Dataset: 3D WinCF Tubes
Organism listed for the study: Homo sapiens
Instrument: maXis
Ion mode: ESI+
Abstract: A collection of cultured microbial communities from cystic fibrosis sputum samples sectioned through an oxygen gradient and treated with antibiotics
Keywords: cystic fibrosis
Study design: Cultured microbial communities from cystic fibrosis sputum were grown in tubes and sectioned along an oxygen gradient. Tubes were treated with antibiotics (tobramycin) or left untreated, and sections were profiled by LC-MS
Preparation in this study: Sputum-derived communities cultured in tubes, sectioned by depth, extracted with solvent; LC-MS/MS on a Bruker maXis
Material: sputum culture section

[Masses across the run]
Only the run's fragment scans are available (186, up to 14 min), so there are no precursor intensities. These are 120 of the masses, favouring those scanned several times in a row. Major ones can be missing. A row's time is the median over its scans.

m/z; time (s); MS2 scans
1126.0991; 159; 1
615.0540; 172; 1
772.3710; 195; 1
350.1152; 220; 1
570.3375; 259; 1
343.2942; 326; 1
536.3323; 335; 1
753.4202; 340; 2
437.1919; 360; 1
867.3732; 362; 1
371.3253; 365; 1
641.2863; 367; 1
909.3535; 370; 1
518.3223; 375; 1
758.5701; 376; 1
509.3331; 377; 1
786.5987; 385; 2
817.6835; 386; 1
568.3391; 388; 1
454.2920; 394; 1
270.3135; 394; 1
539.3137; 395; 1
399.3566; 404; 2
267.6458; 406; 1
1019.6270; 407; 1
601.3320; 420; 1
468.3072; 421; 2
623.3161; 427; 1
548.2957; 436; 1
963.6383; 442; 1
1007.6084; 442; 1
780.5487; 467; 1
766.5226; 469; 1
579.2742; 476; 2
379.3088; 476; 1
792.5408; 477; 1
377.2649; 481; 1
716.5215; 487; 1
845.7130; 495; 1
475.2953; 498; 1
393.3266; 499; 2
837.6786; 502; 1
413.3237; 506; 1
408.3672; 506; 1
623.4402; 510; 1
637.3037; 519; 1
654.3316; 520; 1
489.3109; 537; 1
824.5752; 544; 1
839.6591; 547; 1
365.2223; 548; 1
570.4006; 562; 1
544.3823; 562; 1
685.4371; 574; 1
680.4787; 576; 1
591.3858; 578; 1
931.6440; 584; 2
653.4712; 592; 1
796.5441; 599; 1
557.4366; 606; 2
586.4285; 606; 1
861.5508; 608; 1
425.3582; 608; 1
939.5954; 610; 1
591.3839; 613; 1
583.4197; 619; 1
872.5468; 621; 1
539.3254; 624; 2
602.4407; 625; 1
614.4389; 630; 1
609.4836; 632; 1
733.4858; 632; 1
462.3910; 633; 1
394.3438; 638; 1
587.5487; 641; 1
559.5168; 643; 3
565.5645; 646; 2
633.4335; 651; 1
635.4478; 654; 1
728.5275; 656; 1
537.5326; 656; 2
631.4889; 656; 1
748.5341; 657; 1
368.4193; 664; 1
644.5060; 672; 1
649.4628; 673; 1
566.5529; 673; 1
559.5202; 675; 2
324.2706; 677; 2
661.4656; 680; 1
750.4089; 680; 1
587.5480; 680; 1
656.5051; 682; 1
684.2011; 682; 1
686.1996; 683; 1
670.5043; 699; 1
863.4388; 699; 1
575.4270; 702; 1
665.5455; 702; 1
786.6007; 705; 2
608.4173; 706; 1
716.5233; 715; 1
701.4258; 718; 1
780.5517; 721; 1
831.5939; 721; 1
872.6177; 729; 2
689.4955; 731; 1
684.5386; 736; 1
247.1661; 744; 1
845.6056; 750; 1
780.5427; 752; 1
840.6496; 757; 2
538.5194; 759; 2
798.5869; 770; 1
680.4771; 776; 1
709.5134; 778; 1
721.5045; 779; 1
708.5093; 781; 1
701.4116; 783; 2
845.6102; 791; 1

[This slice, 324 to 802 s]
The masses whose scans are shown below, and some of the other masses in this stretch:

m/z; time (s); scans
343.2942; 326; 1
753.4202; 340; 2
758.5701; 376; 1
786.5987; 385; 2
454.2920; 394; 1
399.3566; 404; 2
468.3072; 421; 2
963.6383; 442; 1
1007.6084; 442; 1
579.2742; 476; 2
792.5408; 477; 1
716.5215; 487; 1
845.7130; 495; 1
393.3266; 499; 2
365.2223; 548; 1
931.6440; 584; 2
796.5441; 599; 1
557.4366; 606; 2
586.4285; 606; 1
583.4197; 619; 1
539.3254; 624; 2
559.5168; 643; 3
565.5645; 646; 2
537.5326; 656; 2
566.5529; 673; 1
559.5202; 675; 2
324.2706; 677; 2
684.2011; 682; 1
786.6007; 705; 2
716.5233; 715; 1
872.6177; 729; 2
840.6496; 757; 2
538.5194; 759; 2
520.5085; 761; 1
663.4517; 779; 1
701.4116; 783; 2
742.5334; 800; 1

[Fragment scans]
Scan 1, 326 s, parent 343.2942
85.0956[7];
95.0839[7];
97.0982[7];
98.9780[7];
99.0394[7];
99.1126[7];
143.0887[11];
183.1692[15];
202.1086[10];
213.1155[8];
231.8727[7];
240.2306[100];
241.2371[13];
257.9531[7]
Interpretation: Fragments: 240.2306 C15H30NO+, 95.0839 C7H11+. Ion formula C19H39N2O3+; adduct and structure open. Class: Carboxylic acids and derivatives.

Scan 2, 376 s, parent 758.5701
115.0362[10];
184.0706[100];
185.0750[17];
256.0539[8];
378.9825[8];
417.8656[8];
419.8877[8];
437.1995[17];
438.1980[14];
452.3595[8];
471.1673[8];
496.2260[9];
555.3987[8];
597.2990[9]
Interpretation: Lipid: PC 34:2 (C42H80NO8P, [M+H]+).

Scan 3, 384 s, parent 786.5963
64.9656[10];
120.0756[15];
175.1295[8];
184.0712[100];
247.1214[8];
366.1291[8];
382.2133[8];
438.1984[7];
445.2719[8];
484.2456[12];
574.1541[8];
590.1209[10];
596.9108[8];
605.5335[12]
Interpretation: Level 3: PC 36:2 | C44H84NO8P | [M+H]+.

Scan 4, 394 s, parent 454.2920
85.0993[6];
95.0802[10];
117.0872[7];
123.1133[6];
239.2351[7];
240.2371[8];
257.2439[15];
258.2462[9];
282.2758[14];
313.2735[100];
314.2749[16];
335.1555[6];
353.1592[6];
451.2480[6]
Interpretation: Peaks explained: 313.2735 C19H37O3+, 282.2758 C18H36NO+, 239.2351 C16H31O+. Lipid: LPE 16:0 (C21H44NO7P, [M+H]+).

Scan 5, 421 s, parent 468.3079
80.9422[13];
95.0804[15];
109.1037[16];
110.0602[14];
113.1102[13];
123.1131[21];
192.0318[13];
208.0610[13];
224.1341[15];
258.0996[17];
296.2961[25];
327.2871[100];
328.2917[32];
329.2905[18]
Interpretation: Assigned product ions: 327.2871 C20H39O3+, 296.2961 C19H38NO+, 110.0602 C6H8NO+. Fragments are those of a lysophosphatidylethanolamine. Mass fits LPE 17:0, C22H46NO7P, as [M+H]+.

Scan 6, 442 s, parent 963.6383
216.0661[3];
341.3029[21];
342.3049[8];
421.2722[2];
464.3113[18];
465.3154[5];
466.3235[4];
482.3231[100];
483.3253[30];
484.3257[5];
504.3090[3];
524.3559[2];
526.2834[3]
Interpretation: Ion formula C46H97N2O14P2+; adduct and structure open. Class: Glycerophospholipids.

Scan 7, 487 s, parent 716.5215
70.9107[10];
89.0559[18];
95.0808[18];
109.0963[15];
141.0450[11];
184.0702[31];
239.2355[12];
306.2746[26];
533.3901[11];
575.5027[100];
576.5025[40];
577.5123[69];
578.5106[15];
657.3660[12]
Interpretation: Assigned product ions: 578.5106 C36H68NO4+, 575.5027 C37H67O4+, 239.2355 C16H31O+. Ion formula C39H75NO8P+; adduct and structure open. Class: Glycerophospholipids.

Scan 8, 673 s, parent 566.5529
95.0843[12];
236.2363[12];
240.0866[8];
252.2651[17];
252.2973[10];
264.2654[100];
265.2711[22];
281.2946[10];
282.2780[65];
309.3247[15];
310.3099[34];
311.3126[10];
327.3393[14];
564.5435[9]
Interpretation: Assigned product ions: 282.2780 C18H36NO+, 264.2654 C18H34N+. Fragments are those of a ceramide. Mass fits Cer 18:1;O2/18:0, C36H71NO3, as [M+H]+.

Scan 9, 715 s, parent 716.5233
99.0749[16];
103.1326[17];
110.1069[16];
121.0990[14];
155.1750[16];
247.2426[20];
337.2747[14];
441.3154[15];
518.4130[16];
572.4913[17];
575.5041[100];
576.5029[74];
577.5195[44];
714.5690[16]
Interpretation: Fragment formulas: 577.5195 C37H69O4+, 575.5041 C37H67O4+, 247.2426 C18H31+. Ion formula C39H75NO8P+; adduct and structure open. Class: Glycerophospholipids.

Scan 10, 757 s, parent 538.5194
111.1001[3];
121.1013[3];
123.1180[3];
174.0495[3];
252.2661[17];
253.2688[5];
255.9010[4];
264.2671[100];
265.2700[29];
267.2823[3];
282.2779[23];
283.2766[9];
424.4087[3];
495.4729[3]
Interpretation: Assigned product ions: 282.2779 C18H36NO+, 264.2671 C18H34N+, 252.2661 C17H34N+. Cer 18:1;O2/16:0, C34H67NO3, [M+H]+; ceramide by its class-specific fragments.

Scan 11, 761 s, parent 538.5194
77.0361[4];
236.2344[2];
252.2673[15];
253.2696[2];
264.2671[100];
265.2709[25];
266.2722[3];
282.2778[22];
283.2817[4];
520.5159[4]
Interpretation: Assigned product ions: 282.2778 C18H36NO+, 264.2671 C18H34N+, 252.2673 C17H34N+. Level 3: Cer 18:1;O2/16:0 | C34H67NO3 | [M+H]+.

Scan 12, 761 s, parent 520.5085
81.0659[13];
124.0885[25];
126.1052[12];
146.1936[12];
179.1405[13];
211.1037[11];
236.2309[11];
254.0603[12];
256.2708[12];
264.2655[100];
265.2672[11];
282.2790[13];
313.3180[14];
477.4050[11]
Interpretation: Fragments: 282.2790 C18H36NO+, 264.2655 C18H34N+. Fragments are those of a ceramide. Mass fits Cer 18:1;O2/16:0, C34H67NO3, as [M+H-H2O]+. Double-bond positions are not determined.

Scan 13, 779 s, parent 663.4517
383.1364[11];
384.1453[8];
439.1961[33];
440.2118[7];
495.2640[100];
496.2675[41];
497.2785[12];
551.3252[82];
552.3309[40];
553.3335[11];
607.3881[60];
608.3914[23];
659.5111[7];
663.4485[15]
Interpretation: Peaks explained: 607.3881 C38H56O4P+, 551.3252 C34H48O4P+, 495.2640 C30H40O4P+. Tentative: Tris(2,4-di-tert-butylphenyl)phosphate (C42H63O4P, [M+H]+), CC(C)(C)c1ccc(OP(=O)(Oc2ccc(C(C)(C)C)cc2C(C)(C)C)Oc2ccc(C(C)(C)C)cc2C(C)(C)C)c(C(C)(C)C)c1, or a close isomer. (Organic acids and derivatives / Organic phosphoric acids and derivatives)

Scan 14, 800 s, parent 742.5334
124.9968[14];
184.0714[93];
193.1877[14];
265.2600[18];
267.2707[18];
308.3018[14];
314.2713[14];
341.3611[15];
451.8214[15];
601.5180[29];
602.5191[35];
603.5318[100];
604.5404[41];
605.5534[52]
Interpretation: Assigned ions: 605.5534 C39H73O4+, 603.5318 C39H71O4+, 601.5180 C39H69O4+. Ion formula C41H77NO8P+; adduct and structure open. Class: Glycerophospholipids.

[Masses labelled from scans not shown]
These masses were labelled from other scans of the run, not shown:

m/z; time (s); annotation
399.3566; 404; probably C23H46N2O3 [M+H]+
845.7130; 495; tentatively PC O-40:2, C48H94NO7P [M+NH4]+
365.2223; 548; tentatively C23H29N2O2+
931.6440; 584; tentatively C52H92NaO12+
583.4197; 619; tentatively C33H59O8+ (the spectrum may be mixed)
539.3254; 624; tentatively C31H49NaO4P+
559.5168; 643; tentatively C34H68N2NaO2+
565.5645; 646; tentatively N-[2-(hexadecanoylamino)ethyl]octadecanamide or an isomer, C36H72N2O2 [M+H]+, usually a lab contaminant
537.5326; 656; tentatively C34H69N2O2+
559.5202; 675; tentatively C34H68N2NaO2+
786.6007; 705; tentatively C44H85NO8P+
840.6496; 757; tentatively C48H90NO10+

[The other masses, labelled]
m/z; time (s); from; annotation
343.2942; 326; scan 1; C19H39N2O3+
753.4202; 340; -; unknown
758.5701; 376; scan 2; PC 34:2, C42H80NO8P [M+H]+
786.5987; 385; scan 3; PC 36:2, C44H84NO8P [M+H]+
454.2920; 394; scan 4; LPE 16:0, C21H44NO7P [M+H]+
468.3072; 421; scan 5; LPE 17:0, C22H46NO7P [M+H]+
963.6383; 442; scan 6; C46H97N2O14P2+
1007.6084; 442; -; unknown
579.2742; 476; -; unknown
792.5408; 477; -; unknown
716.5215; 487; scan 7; C39H75NO8P+
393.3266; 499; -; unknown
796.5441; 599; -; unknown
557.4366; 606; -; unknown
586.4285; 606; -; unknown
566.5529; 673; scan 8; Cer 18:1;O2/18:0, C36H71NO3 [M+H]+
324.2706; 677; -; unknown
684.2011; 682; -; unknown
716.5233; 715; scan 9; C39H75NO8P+
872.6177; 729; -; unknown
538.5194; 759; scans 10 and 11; Cer 18:1;O2/16:0, C34H67NO3 [M+H]+
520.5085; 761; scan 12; Cer 18:1;O2/16:0, C34H67NO3 [M+H-H2O]+
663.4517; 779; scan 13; tentatively Tris(2,4-di-tert-butylphenyl)phosphate or an isomer, C42H63O4P [M+H]+, usually a lab contaminant
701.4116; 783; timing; probably [M+K]+ of the molecule that gives 663.4517 (tentatively Tris(2,4-di-tert-butylphenyl)phosphate or an isomer), usually a lab contaminant
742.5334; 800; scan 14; C41H77NO8P+

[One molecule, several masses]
- At 779 s, 2 masses probably come from one molecule, tentatively Tris(2,4-di-tert-butylphenyl)phosphate or an isomer (C42H63O4P), usually a lab contaminant: 663.4517 [M+H]+ and 701.4116 [M+K]+.